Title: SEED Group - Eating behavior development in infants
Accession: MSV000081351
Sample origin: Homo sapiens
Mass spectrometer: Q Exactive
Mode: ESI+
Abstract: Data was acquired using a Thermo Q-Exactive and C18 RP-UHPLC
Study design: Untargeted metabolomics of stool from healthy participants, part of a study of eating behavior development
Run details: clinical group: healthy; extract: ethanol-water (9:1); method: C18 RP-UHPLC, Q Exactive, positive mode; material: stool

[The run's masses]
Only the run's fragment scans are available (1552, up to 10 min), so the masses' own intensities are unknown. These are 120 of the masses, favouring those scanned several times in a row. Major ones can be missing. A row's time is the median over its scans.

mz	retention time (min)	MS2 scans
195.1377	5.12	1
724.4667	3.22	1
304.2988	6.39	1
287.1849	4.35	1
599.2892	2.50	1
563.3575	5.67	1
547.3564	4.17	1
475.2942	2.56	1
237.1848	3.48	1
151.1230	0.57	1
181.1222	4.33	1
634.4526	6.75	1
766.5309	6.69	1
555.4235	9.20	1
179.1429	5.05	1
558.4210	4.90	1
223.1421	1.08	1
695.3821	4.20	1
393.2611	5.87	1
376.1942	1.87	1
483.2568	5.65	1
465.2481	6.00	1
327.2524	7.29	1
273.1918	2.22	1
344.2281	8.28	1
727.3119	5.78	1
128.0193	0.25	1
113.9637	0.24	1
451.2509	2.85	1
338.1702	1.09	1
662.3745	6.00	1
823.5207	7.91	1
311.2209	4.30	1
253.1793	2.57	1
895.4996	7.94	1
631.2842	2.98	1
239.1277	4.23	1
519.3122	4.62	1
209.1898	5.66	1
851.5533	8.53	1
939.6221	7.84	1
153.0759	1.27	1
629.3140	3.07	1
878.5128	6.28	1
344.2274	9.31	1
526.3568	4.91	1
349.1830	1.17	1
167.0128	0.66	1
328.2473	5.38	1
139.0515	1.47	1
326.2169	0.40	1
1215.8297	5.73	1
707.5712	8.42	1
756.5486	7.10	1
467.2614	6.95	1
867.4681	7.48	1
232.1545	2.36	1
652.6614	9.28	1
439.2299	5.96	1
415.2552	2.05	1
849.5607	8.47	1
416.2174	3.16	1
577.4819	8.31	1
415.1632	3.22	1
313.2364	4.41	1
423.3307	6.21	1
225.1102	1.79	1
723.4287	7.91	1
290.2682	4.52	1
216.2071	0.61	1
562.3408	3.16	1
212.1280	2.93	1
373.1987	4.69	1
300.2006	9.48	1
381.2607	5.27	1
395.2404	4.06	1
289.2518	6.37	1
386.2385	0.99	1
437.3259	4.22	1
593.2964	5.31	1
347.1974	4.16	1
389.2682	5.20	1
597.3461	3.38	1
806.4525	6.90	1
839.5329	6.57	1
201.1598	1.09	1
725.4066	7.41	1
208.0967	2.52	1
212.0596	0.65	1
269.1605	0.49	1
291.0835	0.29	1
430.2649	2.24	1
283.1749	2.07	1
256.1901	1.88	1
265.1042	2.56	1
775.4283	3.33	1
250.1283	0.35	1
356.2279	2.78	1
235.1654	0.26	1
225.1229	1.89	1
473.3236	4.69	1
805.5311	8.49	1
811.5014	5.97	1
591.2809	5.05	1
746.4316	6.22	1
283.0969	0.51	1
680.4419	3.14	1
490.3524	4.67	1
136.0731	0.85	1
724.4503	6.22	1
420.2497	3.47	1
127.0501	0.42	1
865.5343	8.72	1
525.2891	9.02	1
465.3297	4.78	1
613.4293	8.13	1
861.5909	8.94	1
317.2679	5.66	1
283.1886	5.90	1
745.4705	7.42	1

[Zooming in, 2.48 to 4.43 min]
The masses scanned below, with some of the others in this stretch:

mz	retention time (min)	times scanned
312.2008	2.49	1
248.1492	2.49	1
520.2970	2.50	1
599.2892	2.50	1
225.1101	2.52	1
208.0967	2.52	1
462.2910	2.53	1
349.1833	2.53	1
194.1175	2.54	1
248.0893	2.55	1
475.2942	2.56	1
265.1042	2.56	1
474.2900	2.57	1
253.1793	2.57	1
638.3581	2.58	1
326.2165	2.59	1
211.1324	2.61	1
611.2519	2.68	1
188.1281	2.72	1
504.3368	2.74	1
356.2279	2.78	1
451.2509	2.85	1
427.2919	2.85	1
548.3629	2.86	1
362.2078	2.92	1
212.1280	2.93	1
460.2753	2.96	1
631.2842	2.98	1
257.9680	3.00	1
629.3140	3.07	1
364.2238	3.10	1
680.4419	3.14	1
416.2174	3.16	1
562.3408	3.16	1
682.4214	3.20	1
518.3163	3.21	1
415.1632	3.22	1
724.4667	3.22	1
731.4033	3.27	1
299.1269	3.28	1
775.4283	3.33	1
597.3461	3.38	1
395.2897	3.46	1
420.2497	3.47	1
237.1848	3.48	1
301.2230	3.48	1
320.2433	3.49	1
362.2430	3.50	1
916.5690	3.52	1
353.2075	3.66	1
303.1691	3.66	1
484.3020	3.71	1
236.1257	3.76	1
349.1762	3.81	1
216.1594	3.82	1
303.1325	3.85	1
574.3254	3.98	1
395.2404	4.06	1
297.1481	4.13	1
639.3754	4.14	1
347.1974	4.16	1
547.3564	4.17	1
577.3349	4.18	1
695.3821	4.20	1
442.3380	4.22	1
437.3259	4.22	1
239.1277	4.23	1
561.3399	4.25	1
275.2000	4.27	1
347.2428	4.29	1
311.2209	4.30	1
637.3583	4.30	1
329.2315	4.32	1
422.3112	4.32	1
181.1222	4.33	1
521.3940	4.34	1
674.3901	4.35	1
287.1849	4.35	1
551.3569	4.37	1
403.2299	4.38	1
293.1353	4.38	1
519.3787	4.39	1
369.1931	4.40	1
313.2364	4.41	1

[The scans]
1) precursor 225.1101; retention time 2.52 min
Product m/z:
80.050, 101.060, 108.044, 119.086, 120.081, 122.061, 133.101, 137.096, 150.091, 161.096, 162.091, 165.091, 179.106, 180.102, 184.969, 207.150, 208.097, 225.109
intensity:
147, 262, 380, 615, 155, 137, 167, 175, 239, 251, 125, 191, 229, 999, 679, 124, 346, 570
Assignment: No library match. No confident formula. Precursor loses CH2O2 to 179.106. By mass alone: 120.081 C8H10N+, 80.050 C5H6N+. Commonly read as 120.081 (phenylalanine immonium), though other structures fit.

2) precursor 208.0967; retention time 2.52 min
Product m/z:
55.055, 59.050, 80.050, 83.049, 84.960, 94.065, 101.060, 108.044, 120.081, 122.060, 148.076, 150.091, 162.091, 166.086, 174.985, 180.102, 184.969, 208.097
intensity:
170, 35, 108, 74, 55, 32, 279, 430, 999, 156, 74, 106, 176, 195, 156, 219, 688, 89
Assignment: Ion C11H14NO3+, likely [M+H]+ of C11H13NO3; structure open.
Assigned peaks:
- 55.055 C4H7+
- 80.050 C5H6N+
- 83.049 C5H7O+
- 101.060 C5H9O2+
- 108.044 C6H6NO+
- 120.081 C8H10N+ (C3H4O3 lost)
- 122.060 C7H8NO+ (C4H6O2 lost)
- 148.076 C9H10NO+ (C2H4O2 lost)
- 150.091 C9H12NO+ (C2H2O2 lost)
- 162.091 C10H12NO+ (CH2O2 lost)
- 166.086 C9H12NO2+ (C2H2O lost)
- 180.102 C10H14NO2+ (CO lost)
- 208.097 precursor

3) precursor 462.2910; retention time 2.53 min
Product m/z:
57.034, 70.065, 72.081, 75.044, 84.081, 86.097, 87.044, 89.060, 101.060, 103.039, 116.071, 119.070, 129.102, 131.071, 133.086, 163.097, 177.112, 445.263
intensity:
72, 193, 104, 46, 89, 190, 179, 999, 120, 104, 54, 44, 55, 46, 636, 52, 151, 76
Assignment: Ion C19H44NO11+, likely [M+NH4]+ of C19H40O11; structure open.
Assigned peaks:
- 57.034 C3H5O+
- 75.044 C3H7O2+
- 87.044 C4H7O2+
- 89.060 C4H9O2+
- 101.060 C5H9O2+
- 103.039 C4H7O3+
- 119.070 C5H11O3+
- 131.071 C6H11O3+
- 163.097 C7H15O4+
- 177.112 C8H17O4+
- 445.263 C19H41O11+ (NH3 lost)

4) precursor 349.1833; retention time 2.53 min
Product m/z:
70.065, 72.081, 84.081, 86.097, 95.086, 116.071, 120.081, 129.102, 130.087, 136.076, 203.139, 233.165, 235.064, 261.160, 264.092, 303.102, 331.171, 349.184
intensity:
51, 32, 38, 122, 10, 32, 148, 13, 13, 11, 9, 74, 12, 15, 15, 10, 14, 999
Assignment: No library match. No confident formula. By mass alone: 136.076 C8H10NO+, 130.087 C6H12NO2+, 129.102 C6H13N2O+, 120.081 C8H10N+, 116.071 C5H10NO2+, 95.086 C7H11+, 86.097 C5H12N+, 84.081 C5H10N+, 72.081 C4H10N+, 70.065 C4H8N+. Commonly read as 120.081 (phenylalanine immonium), 86.097 (leucine or isoleucine immonium), 84.081 (lysine or pipecolate immonium), though other structures fit.

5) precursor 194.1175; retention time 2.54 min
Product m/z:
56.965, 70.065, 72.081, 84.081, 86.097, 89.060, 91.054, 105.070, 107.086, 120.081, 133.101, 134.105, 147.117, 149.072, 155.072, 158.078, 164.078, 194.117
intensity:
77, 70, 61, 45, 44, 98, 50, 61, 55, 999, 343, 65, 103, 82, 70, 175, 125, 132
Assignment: Ion C11H16NO2+, likely [M+H]+ of C11H15NO2; structure open.
Assigned peaks:
- 70.065 C4H8N+
- 72.081 C4H10N+
- 84.081 C5H10N+
- 86.097 C5H12N+
- 91.054 C7H7+
- 105.070 C8H9+ (C3H7NO2 lost)
- 107.086 C8H11+ (C3H5NO2 lost)
- 120.081 C8H10N+ (C3H6O2 lost)
- 194.117 precursor

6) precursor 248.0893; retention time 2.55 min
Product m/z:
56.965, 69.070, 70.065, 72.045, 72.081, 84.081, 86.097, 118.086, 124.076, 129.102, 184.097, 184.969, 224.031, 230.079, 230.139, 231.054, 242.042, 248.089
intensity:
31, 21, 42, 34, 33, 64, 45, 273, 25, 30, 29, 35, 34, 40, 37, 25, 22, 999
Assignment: Tentative composition C11H15NNaO4+.
Assigned peaks:
- 69.070 C5H9+
- 70.065 C4H8N+
- 72.045 C3H6NO+
- 72.081 C4H10N+
- 84.081 C5H10N+
- 86.097 C5H12N+
- 118.086 C5H12NO2+
- 124.076 C7H10NO+
- 184.097 C9H14NO3+ (C2HNaO lost)
- 230.079 C11H13NNaO3+ (H2O lost)
- 248.089 precursor

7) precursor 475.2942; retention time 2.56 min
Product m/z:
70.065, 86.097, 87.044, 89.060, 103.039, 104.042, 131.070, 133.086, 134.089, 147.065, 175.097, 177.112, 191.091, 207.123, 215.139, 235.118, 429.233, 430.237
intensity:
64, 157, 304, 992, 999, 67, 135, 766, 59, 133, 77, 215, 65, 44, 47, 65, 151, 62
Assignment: Ion C20H44NO11+, likely [M+NH4]+ of C20H40O11; structure open. What was isolated is the M+1 isotope of that ion.

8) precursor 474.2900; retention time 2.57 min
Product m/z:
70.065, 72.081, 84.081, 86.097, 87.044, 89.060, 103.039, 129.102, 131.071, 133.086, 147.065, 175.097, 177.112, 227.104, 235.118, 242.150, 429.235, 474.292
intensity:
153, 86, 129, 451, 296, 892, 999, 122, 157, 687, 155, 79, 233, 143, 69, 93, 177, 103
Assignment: Ion formula C20H44NO11+; adduct and structure open.
Assigned peaks:
- 87.044 C4H7O2+
- 89.060 C4H9O2+
- 103.039 C4H7O3+
- 131.071 C6H11O3+
- 147.065 C6H11O4+
- 175.097 C8H15O4+
- 177.112 C8H17O4+
- 235.118 C10H19O6+
- 429.235 C18H37O11+ (C2H7N lost)
- 474.292 precursor

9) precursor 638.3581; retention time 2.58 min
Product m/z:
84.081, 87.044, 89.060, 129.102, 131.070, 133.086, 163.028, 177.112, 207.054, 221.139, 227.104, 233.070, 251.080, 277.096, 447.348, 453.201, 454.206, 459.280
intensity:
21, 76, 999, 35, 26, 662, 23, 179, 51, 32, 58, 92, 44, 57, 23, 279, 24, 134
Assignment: Ion C26H56NO16+, likely [M+NH4]+ of C26H52O16; structure open.
Assigned peaks:
- 87.044 C4H7O2+
- 89.060 C4H9O2+
- 177.112 C8H17O4+
- 459.280 C20H43O11+
Chance of each structure for C26H52O16 [M+NH4]+:
- OCCOCCOCCOCCOCCOCCOCCOCCOCCOCCOC1OC(CO)C(O)C(O)C1O (in silico): 0.18
- OCCOCCOCCOCCOCCOCCOCCOCCOCCOCCOCC1OC(O)C(O)C(O)C1O: 0.04
- none of these: 0.78

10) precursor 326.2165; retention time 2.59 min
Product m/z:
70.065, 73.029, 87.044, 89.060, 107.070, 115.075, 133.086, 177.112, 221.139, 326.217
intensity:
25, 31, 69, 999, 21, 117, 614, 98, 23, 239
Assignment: Ion C14H32NO7+, likely [M+NH4]+ of C14H28O7; structure open.
Assigned peaks:
- 87.044 C4H7O2+
- 89.060 C4H9O2+
- 115.075 C6H11O2+
- 177.112 C8H17O4+
- 326.217 precursor
Chance of each structure:
- 21-Crown-7, C1COCCOCCOCCOCCOCCOCCO1 as [M+NH4]+: 0.45
- C=COCCOCCOCCOCCOCCOCCO as [M+NH4]+: 0.12
- 2-methyl-1,3,6,9,12,15,18-heptaoxacycloicosane, CC1OCCOCCOCCOCCOCCOCCO1 as [M+NH4]+: 0.07
- NCCOCCOCCOCCOCCOCCOCCO as [M+H]+: 0.03
- none of these: 0.33

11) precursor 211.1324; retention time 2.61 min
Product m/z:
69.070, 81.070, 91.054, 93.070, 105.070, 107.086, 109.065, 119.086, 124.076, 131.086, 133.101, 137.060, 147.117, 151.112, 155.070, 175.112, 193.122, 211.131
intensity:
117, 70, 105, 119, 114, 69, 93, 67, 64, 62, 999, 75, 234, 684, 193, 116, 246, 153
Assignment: Jasmonic acid, C12H18O3, [M+H]+, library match (level 2). SMILES CCC=CCC1C(=O)CCC1CC(=O)O.
Assigned peaks:
- 69.070 C5H9+
- 81.070 C6H9+
- 91.054 C7H7+
- 93.070 C7H9+
- 105.070 C8H9+
- 107.086 C8H11+
- 109.065 C7H9O+
- 119.086 C9H11+ (C3H8O3 lost)
- 131.086 C10H11+
- 137.060 C8H9O2+ (C4H10O lost)
- 147.117 C11H15+ (CH2O2 + H2O lost)
- 151.112 C10H15O+ (C2H4O2 lost)
- 155.070 C8H11O3+ (C4H8 lost)
- 175.112 C12H15O+ (2 H2O lost)
- 193.122 C12H17O2+ (H2O lost)
- 211.131 precursor

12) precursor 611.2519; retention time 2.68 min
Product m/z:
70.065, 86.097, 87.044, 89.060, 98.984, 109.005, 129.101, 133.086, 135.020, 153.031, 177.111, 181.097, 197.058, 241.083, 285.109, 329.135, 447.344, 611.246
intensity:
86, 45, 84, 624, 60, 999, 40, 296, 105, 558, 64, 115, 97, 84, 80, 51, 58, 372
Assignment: Ion C24H44NaO16+, likely [M+Na]+ of C24H44O16; structure open. Another ion of the same compound would help confirm this.
Assigned peaks:
- 87.044 C4H7O2+
- 89.060 C4H9O2+
- 177.111 C8H17O4+
- 611.246 precursor

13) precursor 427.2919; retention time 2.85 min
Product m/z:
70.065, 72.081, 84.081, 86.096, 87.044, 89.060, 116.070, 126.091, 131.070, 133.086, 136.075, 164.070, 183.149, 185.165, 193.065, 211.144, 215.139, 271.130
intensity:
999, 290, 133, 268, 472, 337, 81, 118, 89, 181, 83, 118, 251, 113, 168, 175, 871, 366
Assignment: Ion C21H39N4O5+, likely [M+H]+ of C21H38N4O5; structure open. This scan alone may not settle the call.
Assigned peaks:
- 70.065 C4H8N+
- 72.081 C4H10N+
- 84.081 C5H10N+
- 86.096 C5H12N+
- 87.044 C4H7O2+
- 116.070 C5H10NO2+
- 126.091 C7H12NO+
- 131.070 C6H11O3+
- 136.075 C8H10NO+
- 164.070 C9H10NO2+
- 183.149 C10H19N2O+
- 185.165 C10H21N2O+
- 193.065 C14H9O+
- 211.144 C11H19N2O2+
- 215.139 C10H19N2O3+
- 271.130 C12H19N2O5+
Chance of each structure for C21H38N4O5 [M+H]+:
- CC(C)CC(NC(=O)C(N)C(C)C)C(=O)N1CCCC1C(=O)NC(C(=O)O)C(C)C: 0.11
- CCC(C)C(NC(=O)C(N)C(C)C)C(=O)N1CCCC1C(=O)NC(C(=O)O)C(C)C (in silico): 0.05
- none of these: 0.84

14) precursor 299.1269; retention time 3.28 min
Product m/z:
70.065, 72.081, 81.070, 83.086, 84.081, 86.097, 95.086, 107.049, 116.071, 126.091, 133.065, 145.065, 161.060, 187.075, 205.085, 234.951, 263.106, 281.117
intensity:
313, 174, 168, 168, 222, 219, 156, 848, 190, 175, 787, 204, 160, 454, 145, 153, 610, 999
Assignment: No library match. Tentative formulas, best first: C13H20ClN4O2+ 0.20. Precursor loses H2O to 281.117, 2 H2O to 263.106. By mass alone: 126.091 C7H12NO+, 116.071 C5H10NO2+, 95.086 C7H11+, 86.097 C5H12N+, 84.081 C5H10N+, 83.086 C6H11+, 81.070 C6H9+, 72.081 C4H10N+, 70.065 C4H8N+. Commonly read as 86.097 (leucine or isoleucine immonium), 84.081 (lysine or pipecolate immonium), 70.065 (proline immonium), though other structures fit.

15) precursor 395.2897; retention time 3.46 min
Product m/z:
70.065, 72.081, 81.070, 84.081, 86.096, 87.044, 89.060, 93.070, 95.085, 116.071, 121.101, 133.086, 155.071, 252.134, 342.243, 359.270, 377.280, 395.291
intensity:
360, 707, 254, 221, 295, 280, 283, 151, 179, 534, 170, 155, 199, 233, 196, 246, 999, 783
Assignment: Ion C22H39N2O4+, likely [M+H]+ of C22H38N2O4; structure open.
Assigned peaks:
- 70.065 C4H8N+
- 72.081 C4H10N+
- 81.070 C6H9+
- 84.081 C5H10N+
- 86.096 C5H12N+
- 87.044 C4H7O2+
- 93.070 C7H9+
- 95.085 C7H11+
- 116.071 C5H10NO2+
- 155.071 C8H11O3+
- 342.243 C22H32NO2+ (2 H2O + NH3 lost)
- 359.270 C22H35N2O2+ (2 H2O lost)
- 377.280 C22H37N2O3+ (H2O lost)
- 395.291 precursor

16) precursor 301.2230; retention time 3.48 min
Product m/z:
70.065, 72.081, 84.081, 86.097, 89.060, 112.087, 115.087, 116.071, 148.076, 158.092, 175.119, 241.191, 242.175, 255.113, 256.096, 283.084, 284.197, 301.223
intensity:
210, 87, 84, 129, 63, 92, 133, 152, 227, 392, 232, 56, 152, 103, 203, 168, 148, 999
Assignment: Ion C14H29N4O3+, likely [M+H]+ of C14H28N4O3; structure open.
Assigned peaks:
- 70.065 C4H8N+
- 72.081 C4H10N+
- 84.081 C5H10N+
- 86.097 C5H12N+
- 112.087 C5H10N3+
- 115.087 C5H11N2O+
- 116.071 C5H10NO2+
- 148.076 C9H10NO+
- 158.092 C6H12N3O2+
- 175.119 C6H15N4O2+
- 241.191 C13H25N2O2+ (CH4N2O lost)
- 242.175 C13H24NO3+ (CH5N3 lost)
- 284.197 C14H26N3O3+ (NH3 lost)
- 301.223 precursor
Chance of each structure for C14H28N4O3 [M+H]+:
- 5-(diaminomethylideneamino)-2-(octanoylamino)pentanoic acid, CCCCCCCC(=O)NC(CCCNC(=N)N)C(=O)O (in silico): 0.10
- CCCCCCCC(=O)OC(=O)C(N)CCCN=C(N)N: 0.09
- none of these: 0.81

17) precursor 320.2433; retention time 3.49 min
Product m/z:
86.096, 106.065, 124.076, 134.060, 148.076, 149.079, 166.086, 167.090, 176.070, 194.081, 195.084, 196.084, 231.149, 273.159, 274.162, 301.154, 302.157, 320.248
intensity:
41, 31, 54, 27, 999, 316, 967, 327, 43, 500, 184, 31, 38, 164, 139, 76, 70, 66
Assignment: Ion C16H34NO5+, likely [M+H]+ of C16H33NO5; structure open. This scan alone may not settle the call.
Assigned peaks:
- 86.096 C5H12N+
- 124.076 C7H10NO+
- 148.076 C9H10NO+
- 166.086 C9H12NO2+

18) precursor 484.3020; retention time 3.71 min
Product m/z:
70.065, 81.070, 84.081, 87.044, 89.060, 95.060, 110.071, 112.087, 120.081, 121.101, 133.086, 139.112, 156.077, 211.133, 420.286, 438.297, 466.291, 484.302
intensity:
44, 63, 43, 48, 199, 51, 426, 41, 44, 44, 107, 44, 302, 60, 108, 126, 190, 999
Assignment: Ion C24H42N3O7+, likely [M+H]+ of C24H41N3O7; structure open. This scan alone may not settle the call.
Assigned peaks:
- 70.065 C4H8N+
- 81.070 C6H9+
- 84.081 C5H10N+
- 87.044 C4H7O2+
- 95.060 C5H7N2+
- 110.071 C5H8N3+
- 112.087 C5H10N3+
- 120.081 C8H10N+
- 139.112 C9H15O+
- 156.077 C6H10N3O2+
- 211.133 C12H19O3+
- 420.286 C23H38N3O4+ (CH2O2 + H2O lost)
- 438.297 C23H40N3O5+ (CH2O2 lost)
- 466.291 C24H40N3O6+ (H2O lost)
- 484.302 precursor

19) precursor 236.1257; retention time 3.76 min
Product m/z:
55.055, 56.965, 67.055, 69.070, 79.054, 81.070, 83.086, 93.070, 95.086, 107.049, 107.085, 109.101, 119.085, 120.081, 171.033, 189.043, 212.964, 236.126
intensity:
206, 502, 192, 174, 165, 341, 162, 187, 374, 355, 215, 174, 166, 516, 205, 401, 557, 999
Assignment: Ion C11H19NNaO3+, likely [M+Na]+ of C11H19NO3; structure open. Another ion of the same compound would help confirm this.
Assigned peaks:
- 55.055 C4H7+
- 67.055 C5H7+
- 69.070 C5H9+
- 79.054 C6H7+
- 81.070 C6H9+
- 83.086 C6H11+
- 93.070 C7H9+
- 95.086 C7H11+
- 107.049 C7H7O+
- 107.085 C8H11+
- 109.101 C8H13+
- 119.085 C9H11+
- 120.081 C8H10N+
- 236.126 precursor

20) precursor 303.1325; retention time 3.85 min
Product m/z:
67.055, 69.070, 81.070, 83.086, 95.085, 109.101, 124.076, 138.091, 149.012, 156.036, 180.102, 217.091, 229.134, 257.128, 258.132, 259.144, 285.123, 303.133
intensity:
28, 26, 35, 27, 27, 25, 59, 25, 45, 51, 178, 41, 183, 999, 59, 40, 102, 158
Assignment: Ion C16H19N2O4+, likely [M+H]+ of C16H18N2O4; structure open.
Assigned peaks:
- 124.076 C7H10NO+
- 180.102 C10H14NO2+
- 229.134 C14H17N2O+ (C2H2O3 lost)
- 257.128 C15H17N2O2+ (CH2O2 lost)
- 259.144 C15H19N2O2+ (CO2 lost)
- 285.123 C16H17N2O3+ (H2O lost)
- 303.133 precursor
Chance of each structure for C16H18N2O4 [M+H]+:
- C=CC1=C(C)C(=CC2=C(C)C(CCC(=O)O)C(=O)N2)NC1=O: 0.17
- none of these: 0.83

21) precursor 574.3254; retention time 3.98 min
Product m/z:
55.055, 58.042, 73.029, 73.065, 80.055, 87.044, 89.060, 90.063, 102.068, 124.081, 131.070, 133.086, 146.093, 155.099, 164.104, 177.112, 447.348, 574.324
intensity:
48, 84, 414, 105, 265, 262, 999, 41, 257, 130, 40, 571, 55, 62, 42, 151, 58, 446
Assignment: Tentative composition C28H48NO11+. The call may need more than this one scan.
Assigned peaks:
- 55.055 C4H7+
- 73.029 C3H5O2+
- 73.065 C4H9O+
- 87.044 C4H7O2+
- 89.060 C4H9O2+
- 177.112 C8H17O4+
- 574.324 precursor

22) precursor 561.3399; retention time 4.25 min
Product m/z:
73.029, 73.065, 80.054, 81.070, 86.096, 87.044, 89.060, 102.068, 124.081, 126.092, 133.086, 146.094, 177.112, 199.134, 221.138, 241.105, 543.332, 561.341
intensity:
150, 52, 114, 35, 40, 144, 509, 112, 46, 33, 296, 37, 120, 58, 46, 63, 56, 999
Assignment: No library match. No confident formula. Precursor loses H2O to 543.332. By mass alone: 126.092 C7H12NO+, 89.060 C4H9O2+, 87.044 C4H7O2+, 86.096 C5H12N+, 81.070 C6H9+, 73.065 C4H9O+, 73.029 C3H5O2+. Commonly read as 89.060 (polyethylene glycol unit), though other structures fit.

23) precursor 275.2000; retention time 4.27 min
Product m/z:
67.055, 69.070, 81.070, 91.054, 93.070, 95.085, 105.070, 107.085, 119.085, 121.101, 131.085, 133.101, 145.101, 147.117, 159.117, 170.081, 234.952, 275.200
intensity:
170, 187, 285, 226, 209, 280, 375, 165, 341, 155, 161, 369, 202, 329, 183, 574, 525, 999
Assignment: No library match. No confident formula. By mass alone: 159.117 C12H15+, 147.117 C11H15+, 145.101 C11H13+, 131.085 C10H11+, 119.085 C9H11+, 107.085 C8H11+, 105.070 C8H9+, 95.085 C7H11+, 93.070 C7H9+, 91.054 C7H7+, 81.070 C6H9+, 69.070 C5H9+, 67.055 C5H7+. Commonly read as 91.054 (benzyl or tropylium), though other structures fit.

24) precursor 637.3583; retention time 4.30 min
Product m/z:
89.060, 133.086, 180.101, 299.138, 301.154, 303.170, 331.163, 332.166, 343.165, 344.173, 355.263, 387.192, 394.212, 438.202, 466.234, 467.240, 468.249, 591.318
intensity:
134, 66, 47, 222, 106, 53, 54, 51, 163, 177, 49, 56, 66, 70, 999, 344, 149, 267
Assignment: Tentative composition C35H49N4O7+.
Assigned peaks:
- 180.101 C10H14NO2+
- 299.138 C17H19N2O3+
- 301.154 C17H21N2O3+
- 303.170 C17H23N2O3+
- 332.166 C22H22NO2+
- 343.165 C19H23N2O4+
- 344.173 C19H24N2O4+•
- 355.263 C24H35O2+
- 387.192 C21H27N2O5+
- 394.212 C23H28N3O3+
- 438.202 C24H28N3O5+
- 466.234 C26H32N3O5+
- 467.240 C28H35O6+
- 468.249 C26H34N3O5+
- 591.318 C33H43N4O6+ (C2H6O lost)

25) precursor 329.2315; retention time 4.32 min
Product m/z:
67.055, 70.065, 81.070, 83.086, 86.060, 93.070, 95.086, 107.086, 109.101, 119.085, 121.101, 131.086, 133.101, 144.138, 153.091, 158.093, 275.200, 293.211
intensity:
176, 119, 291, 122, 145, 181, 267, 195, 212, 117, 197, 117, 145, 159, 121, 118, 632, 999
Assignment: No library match. No confident formula. Precursor loses 2 H2O to 293.211, 3 H2O to 275.200. By mass alone: 144.138 C8H18NO+, 131.086 C10H11+, 119.085 C9H11+, 109.101 C8H13+, 107.086 C8H11+, 95.086 C7H11+, 93.070 C7H9+, 86.060 C4H8NO+, 83.086 C6H11+, 81.070 C6H9+, 70.065 C4H8N+, 67.055 C5H7+.

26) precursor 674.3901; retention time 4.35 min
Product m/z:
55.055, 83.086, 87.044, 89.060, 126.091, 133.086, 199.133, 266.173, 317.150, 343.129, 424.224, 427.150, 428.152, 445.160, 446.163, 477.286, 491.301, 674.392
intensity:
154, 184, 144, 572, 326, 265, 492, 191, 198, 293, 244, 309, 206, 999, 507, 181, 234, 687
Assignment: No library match. No confident formula. By mass alone: 89.060 C4H9O2+, 87.044 C4H7O2+, 83.086 C6H11+, 55.055 C4H7+. Commonly read as 89.060 (polyethylene glycol unit), though other structures fit.

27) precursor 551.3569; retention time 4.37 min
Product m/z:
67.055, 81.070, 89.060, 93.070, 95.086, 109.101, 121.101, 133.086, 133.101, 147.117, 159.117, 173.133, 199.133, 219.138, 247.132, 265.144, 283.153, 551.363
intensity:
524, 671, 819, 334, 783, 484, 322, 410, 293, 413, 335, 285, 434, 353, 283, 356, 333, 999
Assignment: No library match. No confident formula. By mass alone: 173.133 C13H17+, 159.117 C12H15+, 147.117 C11H15+, 109.101 C8H13+, 95.086 C7H11+, 93.070 C7H9+, 89.060 C4H9O2+, 81.070 C6H9+, 67.055 C5H7+. Commonly read as 89.060 (polyethylene glycol unit), though other structures fit.

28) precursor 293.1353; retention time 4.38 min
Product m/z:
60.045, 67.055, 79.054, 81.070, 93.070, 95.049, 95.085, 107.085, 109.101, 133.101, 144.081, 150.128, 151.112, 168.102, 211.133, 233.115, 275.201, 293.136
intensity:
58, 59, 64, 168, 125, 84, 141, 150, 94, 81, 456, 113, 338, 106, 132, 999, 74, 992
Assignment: Tentative composition C14H22NaO5+.
Assigned peaks:
- 67.055 C5H7+
- 79.054 C6H7+
- 81.070 C6H9+
- 93.070 C7H9+
- 95.049 C6H7O+
- 95.085 C7H11+
- 107.085 C8H11+
- 109.101 C8H13+
- 151.112 C10H15O+
- 211.133 C12H19O3+ (C2H3NaO2 lost)
- 233.115 C12H18NaO3+ (C2H4O2 lost)
- 293.136 precursor

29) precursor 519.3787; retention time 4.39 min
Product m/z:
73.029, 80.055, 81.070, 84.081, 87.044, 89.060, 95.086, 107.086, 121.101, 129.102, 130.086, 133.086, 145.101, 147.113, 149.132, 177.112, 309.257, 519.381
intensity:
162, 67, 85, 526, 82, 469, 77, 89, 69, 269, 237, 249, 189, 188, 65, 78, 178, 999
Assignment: Ion C30H51N2O5+, likely [M+H]+ of C30H50N2O5; structure open. Class: Steroids and steroid derivatives.
Assigned peaks:
- 73.029 C3H5O2+
- 81.070 C6H9+
- 84.081 C5H10N+
- 87.044 C4H7O2+
- 95.086 C7H11+
- 107.086 C8H11+
- 129.102 C6H13N2O+
- 130.086 C6H12NO2+
- 145.101 C11H13+
- 147.113 C6H15N2O2+
- 149.132 C11H17+
- 309.257 C23H33+
- 519.381 precursor
Chance of each structure for C30H50N2O5 [M+H]+:
- CC(CCC(=O)NC(CCCCN)C(=O)O)C1CCC2C3CCC4CC(O)CCC4(C)C3CC(=O)C12C (in silico): 0.07
- CC(=CCC(=O)NC(CCCCN)C(=O)O)C1CCC2C3C(O)CC4CC(O)CCC4(C)C3CCC12C (in silico): 0.04
- CC(CCC(=O)NC(CCCCN)C(=O)O)C12CCC3C4C(O)CC5CC(O)CCC5(C)C4CCC31C2: 0.03
- none of these: 0.86

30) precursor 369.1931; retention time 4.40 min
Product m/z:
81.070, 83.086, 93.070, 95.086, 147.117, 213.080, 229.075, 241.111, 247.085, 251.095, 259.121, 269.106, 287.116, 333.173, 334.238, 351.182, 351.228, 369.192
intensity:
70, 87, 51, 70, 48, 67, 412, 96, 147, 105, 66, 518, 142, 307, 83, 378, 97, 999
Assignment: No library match. Tentative formulas, best first: C18H30N2O4P+ 0.15. Precursor loses H2O to 351.182, 2 H2O to 333.173. By mass alone: 147.117 C11H15+, 95.086 C7H11+, 93.070 C7H9+, 83.086 C6H11+, 81.070 C6H9+.

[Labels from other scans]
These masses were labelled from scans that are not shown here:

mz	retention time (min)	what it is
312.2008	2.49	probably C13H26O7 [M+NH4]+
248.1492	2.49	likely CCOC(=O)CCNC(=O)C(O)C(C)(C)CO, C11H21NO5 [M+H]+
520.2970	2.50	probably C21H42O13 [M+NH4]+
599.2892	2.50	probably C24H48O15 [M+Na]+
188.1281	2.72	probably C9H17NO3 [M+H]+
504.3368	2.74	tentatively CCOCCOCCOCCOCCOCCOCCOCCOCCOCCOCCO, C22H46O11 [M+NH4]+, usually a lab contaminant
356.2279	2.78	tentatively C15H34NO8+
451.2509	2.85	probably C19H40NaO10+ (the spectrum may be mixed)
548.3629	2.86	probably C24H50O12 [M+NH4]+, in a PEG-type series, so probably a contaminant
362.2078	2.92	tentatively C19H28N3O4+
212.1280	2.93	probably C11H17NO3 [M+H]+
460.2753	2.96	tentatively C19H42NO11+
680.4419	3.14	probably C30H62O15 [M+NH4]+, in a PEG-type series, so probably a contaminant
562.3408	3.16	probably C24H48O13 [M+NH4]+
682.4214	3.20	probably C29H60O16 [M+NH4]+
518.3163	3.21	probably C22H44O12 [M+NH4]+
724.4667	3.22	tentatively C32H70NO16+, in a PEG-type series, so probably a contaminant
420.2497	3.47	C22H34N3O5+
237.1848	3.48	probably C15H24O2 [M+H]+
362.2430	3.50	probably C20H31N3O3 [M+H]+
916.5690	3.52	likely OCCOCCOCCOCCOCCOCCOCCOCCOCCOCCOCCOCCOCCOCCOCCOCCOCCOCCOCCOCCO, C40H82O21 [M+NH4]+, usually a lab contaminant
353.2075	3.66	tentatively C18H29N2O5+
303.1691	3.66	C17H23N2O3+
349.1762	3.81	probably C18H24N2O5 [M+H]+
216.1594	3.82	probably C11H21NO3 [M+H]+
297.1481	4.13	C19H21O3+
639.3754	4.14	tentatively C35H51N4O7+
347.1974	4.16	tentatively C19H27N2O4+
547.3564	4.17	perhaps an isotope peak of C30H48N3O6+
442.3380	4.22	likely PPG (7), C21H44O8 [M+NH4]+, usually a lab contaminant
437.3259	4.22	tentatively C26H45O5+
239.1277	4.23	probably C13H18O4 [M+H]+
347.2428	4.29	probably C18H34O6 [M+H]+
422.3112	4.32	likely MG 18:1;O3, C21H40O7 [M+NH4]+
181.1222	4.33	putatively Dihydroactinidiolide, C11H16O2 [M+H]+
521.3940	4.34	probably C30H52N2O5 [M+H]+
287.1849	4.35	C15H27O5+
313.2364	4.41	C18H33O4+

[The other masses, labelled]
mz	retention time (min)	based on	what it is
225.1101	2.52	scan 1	unknown
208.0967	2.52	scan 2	probably C11H13NO3 [M+H]+
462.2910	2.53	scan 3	probably C19H40O11 [M+NH4]+, in a PEG-type series, so probably a contaminant
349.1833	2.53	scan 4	unknown
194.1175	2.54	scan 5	probably C11H15NO2 [M+H]+
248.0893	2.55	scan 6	tentatively C11H15NNaO4+
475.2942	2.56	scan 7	perhaps an isotope peak of C20H44NO11+
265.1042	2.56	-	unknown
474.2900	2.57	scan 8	C20H44NO11+
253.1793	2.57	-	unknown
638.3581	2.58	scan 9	probably C26H52O16 [M+NH4]+
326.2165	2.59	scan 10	probably C14H28O7 [M+NH4]+
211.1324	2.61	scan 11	putatively Jasmonic acid, C12H18O3 [M+H]+
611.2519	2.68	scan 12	probably C24H44O16 [M+Na]+
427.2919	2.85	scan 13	probably C21H38N4O5 [M+H]+
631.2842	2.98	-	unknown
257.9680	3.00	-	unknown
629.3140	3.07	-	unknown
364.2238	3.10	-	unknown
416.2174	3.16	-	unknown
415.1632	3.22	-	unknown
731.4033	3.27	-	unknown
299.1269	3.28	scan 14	unknown
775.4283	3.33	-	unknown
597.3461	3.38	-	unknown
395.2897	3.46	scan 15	probably C22H38N2O4 [M+H]+
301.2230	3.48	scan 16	probably C14H28N4O3 [M+H]+
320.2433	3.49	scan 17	probably C16H33NO5 [M+H]+
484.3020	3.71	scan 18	probably C24H41N3O7 [M+H]+
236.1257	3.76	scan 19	probably C11H19NO3 [M+Na]+
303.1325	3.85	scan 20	probably C16H18N2O4 [M+H]+
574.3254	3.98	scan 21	tentatively C28H48NO11+
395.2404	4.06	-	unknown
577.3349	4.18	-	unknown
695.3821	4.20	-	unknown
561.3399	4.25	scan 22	unknown
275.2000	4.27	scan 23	unknown
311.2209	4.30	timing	probably [M+H-2H2O]+ of the molecule that gives 347.2428 (C18H34O6)
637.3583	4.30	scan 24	tentatively C35H49N4O7+
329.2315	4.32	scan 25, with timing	probably [M+H-H2O]+ of the molecule that gives 347.2428 (C18H34O6)
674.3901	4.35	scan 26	unknown
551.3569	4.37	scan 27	unknown
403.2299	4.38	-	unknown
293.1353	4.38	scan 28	tentatively C14H22NaO5+
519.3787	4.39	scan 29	probably C30H50N2O5 [M+H]+
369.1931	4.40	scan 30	unknown

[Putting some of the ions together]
- At 4.29 min, 3 masses probably come from one molecule, C18H34O6: 347.2428 [M+H]+, 329.2315 [M+H-H2O]+ and 311.2209 [M+H-2H2O]+.